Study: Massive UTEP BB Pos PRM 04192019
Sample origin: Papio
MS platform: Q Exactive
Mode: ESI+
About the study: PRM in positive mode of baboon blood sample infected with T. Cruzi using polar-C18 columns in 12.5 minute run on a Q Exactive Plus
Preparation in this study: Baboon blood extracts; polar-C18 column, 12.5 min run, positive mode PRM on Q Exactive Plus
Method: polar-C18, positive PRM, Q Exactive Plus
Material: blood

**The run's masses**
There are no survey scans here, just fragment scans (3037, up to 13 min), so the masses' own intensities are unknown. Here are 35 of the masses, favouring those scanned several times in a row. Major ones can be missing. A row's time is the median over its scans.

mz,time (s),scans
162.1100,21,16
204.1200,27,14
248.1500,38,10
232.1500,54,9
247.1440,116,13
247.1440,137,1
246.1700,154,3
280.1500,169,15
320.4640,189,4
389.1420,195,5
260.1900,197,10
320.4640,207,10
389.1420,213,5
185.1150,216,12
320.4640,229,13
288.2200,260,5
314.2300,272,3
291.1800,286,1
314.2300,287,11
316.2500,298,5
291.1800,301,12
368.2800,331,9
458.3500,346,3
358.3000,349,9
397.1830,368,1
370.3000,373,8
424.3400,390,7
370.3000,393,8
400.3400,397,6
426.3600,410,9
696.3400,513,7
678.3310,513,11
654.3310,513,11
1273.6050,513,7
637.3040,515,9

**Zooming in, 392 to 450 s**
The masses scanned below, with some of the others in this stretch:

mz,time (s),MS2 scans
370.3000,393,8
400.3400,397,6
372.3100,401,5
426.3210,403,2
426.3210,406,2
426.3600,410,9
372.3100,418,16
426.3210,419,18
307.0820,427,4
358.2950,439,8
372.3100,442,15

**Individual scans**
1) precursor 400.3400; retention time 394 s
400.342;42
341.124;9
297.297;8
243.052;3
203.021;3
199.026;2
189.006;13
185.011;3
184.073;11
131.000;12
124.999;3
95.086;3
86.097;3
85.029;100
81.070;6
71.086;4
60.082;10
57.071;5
[M+H]+ of CAR 16:0, C23H45NO4 (rule-based lipid annotation).
Fragment ions:
  57.071 C4H9+
  60.082 C3H10N+
  81.070 C6H9+
  85.029 C4H5O2+
  400.342 C23H46NO4+ precursor

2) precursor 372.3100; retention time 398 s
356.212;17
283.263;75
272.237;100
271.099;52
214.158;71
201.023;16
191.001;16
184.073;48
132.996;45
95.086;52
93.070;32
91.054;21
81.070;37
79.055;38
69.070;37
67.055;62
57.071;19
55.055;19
Level 4: C21H42NO4+.
Fragment ions:
  55.055 C4H7+
  57.071 C4H9+
  67.055 C5H7+
  69.070 C5H9+
  79.055 C6H7+
  81.070 C6H9+
  91.054 C7H7+
  93.070 C7H9+
  95.086 C7H11+
  272.237 C19H30N+
  283.263 C18H35O2+ loss of C3H7NO2

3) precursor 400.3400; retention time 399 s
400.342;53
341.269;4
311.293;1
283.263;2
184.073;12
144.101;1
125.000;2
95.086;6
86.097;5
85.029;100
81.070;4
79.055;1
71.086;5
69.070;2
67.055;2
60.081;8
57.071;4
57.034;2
Composition C23H46NO4+; not identified further. (p = 1.00).
Fragment ions:
  57.071 C4H9+
  60.081 C3H10N+
  71.086 C5H11+
  85.029 C4H5O2+
  86.097 C5H12N+
  95.086 C7H11+
  341.269 C20H37O4+ loss of C3H9N
  400.342 C23H46NO4+ precursor

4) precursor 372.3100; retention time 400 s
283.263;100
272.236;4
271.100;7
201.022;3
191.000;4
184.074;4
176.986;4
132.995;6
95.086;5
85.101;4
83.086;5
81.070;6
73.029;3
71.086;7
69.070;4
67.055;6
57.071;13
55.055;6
Composition C21H42NO4+; not identified further. (p = 0.98).
Fragment ions:
  55.055 C4H7+
  57.071 C4H9+
  67.055 C5H7+
  71.086 C5H11+
  81.070 C6H9+
  83.086 C6H11+
  95.086 C7H11+
  272.236 C19H30N+
  283.263 C18H35O2+ loss of C3H7NO2

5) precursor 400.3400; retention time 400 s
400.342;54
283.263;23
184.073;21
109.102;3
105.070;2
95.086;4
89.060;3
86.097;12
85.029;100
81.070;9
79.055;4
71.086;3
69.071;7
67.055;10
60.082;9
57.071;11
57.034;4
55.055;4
Composition C23H46NO4+; not identified further. (p = 1.00).
Fragment ions:
  57.071 C4H9+
  60.082 C3H10N+
  67.055 C5H7+
  69.071 C5H9+
  81.070 C6H9+
  85.029 C4H5O2+
  86.097 C5H12N+
  95.086 C7H11+
  283.263 C18H35O2+
  400.342 C23H46NO4+ precursor

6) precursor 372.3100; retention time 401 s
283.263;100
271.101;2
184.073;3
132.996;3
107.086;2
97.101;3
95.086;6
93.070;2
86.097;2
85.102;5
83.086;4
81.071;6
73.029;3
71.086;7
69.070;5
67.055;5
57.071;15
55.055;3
Composition C21H42NO4+; not identified further. (p = 0.98).
Fragment ions:
  57.071 C4H9+
  67.055 C5H7+
  69.070 C5H9+
  71.086 C5H11+
  81.071 C6H9+
  85.102 C6H13+
  95.086 C7H11+
  283.263 C18H35O2+ loss of C3H7NO2

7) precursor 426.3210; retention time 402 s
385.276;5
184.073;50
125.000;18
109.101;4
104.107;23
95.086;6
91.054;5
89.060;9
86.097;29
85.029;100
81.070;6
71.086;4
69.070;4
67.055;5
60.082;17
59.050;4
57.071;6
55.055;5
acylcarnitine; CAR 17:2;O; C24H43NO5; [M+H]+.
Fragment ions:
  55.055 C4H7+
  57.071 C4H9+
  60.082 C3H10N+
  67.055 C5H7+
  69.070 C5H9+
  71.086 C5H11+
  81.070 C6H9+
  85.029 C4H5O2+
  86.097 C5H12N+
  91.054 C7H7+
  95.086 C7H11+
  104.107 C5H14NO+

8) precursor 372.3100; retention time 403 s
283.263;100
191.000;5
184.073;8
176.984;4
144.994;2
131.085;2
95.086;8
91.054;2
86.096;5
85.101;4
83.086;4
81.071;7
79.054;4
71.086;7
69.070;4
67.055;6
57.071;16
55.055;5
Composition C21H42NO4+; not identified further. (p = 0.98).
Fragment ions:
  55.055 C4H7+
  57.071 C4H9+
  67.055 C5H7+
  69.070 C5H9+
  71.086 C5H11+
  81.071 C6H9+
  83.086 C6H11+
  86.096 C5H12N+
  95.086 C7H11+
  283.263 C18H35O2+ loss of C3H7NO2

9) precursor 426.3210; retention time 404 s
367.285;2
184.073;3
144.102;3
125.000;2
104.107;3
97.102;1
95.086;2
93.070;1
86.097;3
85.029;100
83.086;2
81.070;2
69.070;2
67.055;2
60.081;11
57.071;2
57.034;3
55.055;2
Level 3: CAR 17:2;O | C24H43NO5 | [M+H]+.
Fragment ions:
  60.081 C3H10N+
  85.029 C4H5O2+

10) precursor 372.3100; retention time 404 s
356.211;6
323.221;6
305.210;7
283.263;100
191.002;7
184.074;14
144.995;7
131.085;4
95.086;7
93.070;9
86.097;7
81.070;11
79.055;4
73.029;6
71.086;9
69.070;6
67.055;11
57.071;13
Composition C21H42NO4+; not identified further. (p = 0.98).
Fragment ions:
  57.071 C4H9+
  67.055 C5H7+
  69.070 C5H9+
  71.086 C5H11+
  73.029 C3H5O2+
  81.070 C6H9+
  86.097 C5H12N+
  93.070 C7H9+
  95.086 C7H11+
  283.263 C18H35O2+ loss of C3H7NO2

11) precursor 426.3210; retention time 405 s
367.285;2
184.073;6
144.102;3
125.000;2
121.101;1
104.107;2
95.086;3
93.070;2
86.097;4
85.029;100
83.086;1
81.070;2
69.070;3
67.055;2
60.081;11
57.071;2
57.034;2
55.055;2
CAR 17:2;O, C24H43NO5, [M+H]+; acylcarnitine by its class-specific fragments.
Fragment ions:
  60.081 C3H10N+
  85.029 C4H5O2+
  86.097 C5H12N+

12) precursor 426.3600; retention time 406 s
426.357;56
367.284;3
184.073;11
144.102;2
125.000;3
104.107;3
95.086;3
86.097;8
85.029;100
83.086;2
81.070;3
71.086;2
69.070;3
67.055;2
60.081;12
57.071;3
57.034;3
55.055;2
Composition C25H48NO4+; not identified further. (p = 1.00).
Fragment ions:
  60.081 C3H10N+
  85.029 C4H5O2+
  86.097 C5H12N+
  426.357 C25H48NO4+ precursor

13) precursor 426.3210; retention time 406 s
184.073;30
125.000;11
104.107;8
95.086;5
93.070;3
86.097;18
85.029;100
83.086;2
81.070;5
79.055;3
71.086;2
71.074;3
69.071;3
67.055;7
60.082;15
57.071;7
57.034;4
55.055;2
Fragments are those of a acylcarnitine. Mass fits CAR 17:2;O, C24H43NO5, as [M+H]+. Only the carbons, unsaturation and extra oxygens of the chain are known.
Fragment ions:
  57.034 C3H5O+
  57.071 C4H9+
  60.082 C3H10N+
  67.055 C5H7+
  81.070 C6H9+
  85.029 C4H5O2+
  86.097 C5H12N+
  95.086 C7H11+
  104.107 C5H14NO+

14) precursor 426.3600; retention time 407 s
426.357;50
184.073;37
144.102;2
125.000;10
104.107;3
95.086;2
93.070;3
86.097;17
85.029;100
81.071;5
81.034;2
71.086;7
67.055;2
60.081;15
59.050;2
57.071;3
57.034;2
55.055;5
Level 3: CAR 18:1 | C25H47NO4 | [M+H]+.
Fragment ions:
  55.055 C4H7+
  60.081 C3H10N+
  71.086 C5H11+
  81.071 C6H9+
  85.029 C4H5O2+
  86.097 C5H12N+
  426.357 C25H48NO4+ precursor

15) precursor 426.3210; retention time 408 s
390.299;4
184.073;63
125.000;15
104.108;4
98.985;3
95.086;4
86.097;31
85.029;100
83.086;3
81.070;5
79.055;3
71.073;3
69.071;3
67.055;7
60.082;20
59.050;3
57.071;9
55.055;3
acylcarnitine; CAR 17:2;O; C24H43NO5; [M+H]+. Only the carbons, unsaturation and extra oxygens of the chain are known.
Fragment ions:
  57.071 C4H9+
  60.082 C3H10N+
  67.055 C5H7+
  81.070 C6H9+
  85.029 C4H5O2+
  86.097 C5H12N+
  95.086 C7H11+
  104.108 C5H14NO+
  390.299 C24H40NO3+ loss of 2 H2O

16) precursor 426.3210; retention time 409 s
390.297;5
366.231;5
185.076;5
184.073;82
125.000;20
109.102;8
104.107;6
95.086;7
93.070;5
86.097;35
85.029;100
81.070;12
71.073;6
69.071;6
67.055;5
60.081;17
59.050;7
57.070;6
[M+H]+ of CAR 17:2;O, C24H43NO5 (rule-based lipid annotation).
Fragment ions:
  57.070 C4H9+
  59.050 C3H7O+
  60.081 C3H10N+
  67.055 C5H7+
  69.071 C5H9+
  81.070 C6H9+
  85.029 C4H5O2+
  86.097 C5H12N+
  93.070 C7H9+
  95.086 C7H11+
  104.107 C5H14NO+
  109.102 C8H13+

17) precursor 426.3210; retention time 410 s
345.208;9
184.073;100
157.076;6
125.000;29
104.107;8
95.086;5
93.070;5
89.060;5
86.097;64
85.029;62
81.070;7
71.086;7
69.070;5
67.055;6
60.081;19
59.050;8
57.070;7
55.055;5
CAR 17:2;O, C24H43NO5, [M+H]+; acylcarnitine by its class-specific fragments. The places of the oxygens and of any double bond are not determined.
Fragment ions:
  55.055 C4H7+
  57.070 C4H9+
  59.050 C3H7O+
  60.081 C3H10N+
  67.055 C5H7+
  69.070 C5H9+
  71.086 C5H11+
  81.070 C6H9+
  85.029 C4H5O2+
  86.097 C5H12N+
  93.070 C7H9+
  95.086 C7H11+
  104.107 C5H14NO+

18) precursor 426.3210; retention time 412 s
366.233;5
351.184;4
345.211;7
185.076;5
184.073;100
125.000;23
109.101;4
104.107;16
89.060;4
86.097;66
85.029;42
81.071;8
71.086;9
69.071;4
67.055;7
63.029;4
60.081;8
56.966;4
Lipid: CAR 17:2;O (C24H43NO5, [M+H]+).
Fragment ions:
  60.081 C3H10N+
  67.055 C5H7+
  69.071 C5H9+
  71.086 C5H11+
  81.071 C6H9+
  85.029 C4H5O2+
  86.097 C5H12N+
  104.107 C5H14NO+
  109.101 C8H13+

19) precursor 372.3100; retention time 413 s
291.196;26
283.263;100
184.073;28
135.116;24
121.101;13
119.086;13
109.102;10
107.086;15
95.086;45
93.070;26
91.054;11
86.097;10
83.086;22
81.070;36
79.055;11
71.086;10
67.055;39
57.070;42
Composition C21H42NO4+; not identified further. (p = 0.98).
Fragment ions:
  57.070 C4H9+
  67.055 C5H7+
  71.086 C5H11+
  79.055 C6H7+
  81.070 C6H9+
  83.086 C6H11+
  86.097 C5H12N+
  91.054 C7H7+
  93.070 C7H9+
  95.086 C7H11+
  107.086 C8H11+
  109.102 C8H13+
  119.086 C9H11+
  121.101 C9H13+
  135.116 C10H15+
  283.263 C18H35O2+ loss of C3H7NO2

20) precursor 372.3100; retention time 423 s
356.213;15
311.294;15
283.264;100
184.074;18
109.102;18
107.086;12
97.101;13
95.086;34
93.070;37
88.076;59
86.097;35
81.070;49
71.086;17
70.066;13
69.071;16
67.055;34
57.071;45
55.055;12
Composition C21H42NO4+; not identified further. (p = 0.98).
Fragment ions:
  55.055 C4H7+
  57.071 C4H9+
  67.055 C5H7+
  69.071 C5H9+
  70.066 C4H8N+
  71.086 C5H11+
  81.070 C6H9+
  86.097 C5H12N+
  88.076 C4H10NO+
  93.070 C7H9+
  95.086 C7H11+
  97.101 C7H13+
  107.086 C8H11+
  109.102 C8H13+
  283.264 C18H35O2+ loss of C3H7NO2
  311.294 C20H39O2+ loss of CH3NO2

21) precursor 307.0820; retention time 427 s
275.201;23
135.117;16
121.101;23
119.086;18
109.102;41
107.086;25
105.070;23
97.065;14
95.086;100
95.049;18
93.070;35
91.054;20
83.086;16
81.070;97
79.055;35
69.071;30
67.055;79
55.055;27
Ion C15H15O7+; neutral C15H14O7, RDBE 9; structure open.
Fragment ions:
  55.055 C4H7+
  67.055 C5H7+
  69.071 C5H9+
  79.055 C6H7+
  81.070 C6H9+
  91.054 C7H7+
  93.070 C7H9+
  95.049 C6H7O+
  95.086 C7H11+
  97.065 C6H9O+
  105.070 C8H9+
  107.086 C8H11+
  119.086 C9H11+

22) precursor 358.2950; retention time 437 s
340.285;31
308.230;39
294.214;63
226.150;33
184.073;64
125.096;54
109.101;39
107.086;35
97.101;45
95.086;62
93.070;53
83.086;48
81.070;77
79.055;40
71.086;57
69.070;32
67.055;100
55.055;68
Formula only (level 4): ion C20H40NO4+; adduct uncertain.
Fragment ions:
  55.055 C4H7+
  67.055 C5H7+
  69.070 C5H9+
  71.086 C5H11+
  79.055 C6H7+
  81.070 C6H9+
  83.086 C6H11+
  93.070 C7H9+
  95.086 C7H11+
  97.101 C7H13+
  107.086 C8H11+
  109.101 C8H13+
  125.096 C8H13O+
  340.285 C20H38NO3+ loss of H2O

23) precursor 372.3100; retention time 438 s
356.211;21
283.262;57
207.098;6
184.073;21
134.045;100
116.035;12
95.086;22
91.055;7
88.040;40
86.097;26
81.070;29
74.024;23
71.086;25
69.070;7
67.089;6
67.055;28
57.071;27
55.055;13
Composition C21H42NO4+; not identified further. (p = 0.96). Likely class: Carboxylic acids and derivatives.
Fragment ions:
  55.055 C4H7+
  57.071 C4H9+
  67.055 C5H7+
  69.070 C5H9+
  71.086 C5H11+
  74.024 C2H4NO2+
  81.070 C6H9+
  86.097 C5H12N+
  88.040 C3H6NO2+
  91.055 C7H7+
  95.086 C7H11+
  116.035 C4H6NO3+
  134.045 C4H8NO4+
  283.262 C18H35O2+ loss of C3H7NO2

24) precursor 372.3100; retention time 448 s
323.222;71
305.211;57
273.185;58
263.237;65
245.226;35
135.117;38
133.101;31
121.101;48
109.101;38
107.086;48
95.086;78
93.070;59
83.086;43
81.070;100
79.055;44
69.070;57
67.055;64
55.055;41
[M+NH4]+ of MG 18:2, C21H38O4. (p = 0.93).
Fragment ions:
  55.055 C4H7+
  67.055 C5H7+
  69.070 C5H9+
  79.055 C6H7+
  81.070 C6H9+
  83.086 C6H11+
  93.070 C7H9+
  95.086 C7H11+
  107.086 C8H11+
  109.101 C8H13+
  121.101 C9H13+
  133.101 C10H13+
  135.117 C10H15+
  245.226 C18H29+
  263.237 C18H31O+

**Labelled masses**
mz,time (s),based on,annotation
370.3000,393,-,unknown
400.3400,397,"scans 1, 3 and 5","CAR 16:0, C23H45NO4 [M+H]+"
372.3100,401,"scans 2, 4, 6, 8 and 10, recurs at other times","C21H42NO4+ (perhaps background, or a peak's tail)"
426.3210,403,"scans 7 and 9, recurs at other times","CAR 17:2;O, C24H43NO5 [M+H]+ (perhaps background, or a peak's tail)"
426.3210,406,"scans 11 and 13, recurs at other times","CAR 17:2;O, C24H43NO5 [M+H]+ (perhaps background, or a peak's tail)"
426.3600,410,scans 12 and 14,"CAR 18:1, C25H47NO4 [M+H]+"
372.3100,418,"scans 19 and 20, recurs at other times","C21H42NO4+ (perhaps background, or a peak's tail)"
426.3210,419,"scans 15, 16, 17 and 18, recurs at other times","CAR 17:2;O, C24H43NO5 [M+H]+ (perhaps background, or a peak's tail)"
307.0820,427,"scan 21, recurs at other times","C15H15O7+ (perhaps background, or a peak's tail)"
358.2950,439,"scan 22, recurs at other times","C20H40NO4+ (perhaps background, or a peak's tail)"
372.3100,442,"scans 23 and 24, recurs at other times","MG 18:2, C21H38O4 [M+NH4]+ (perhaps background, or a peak's tail)"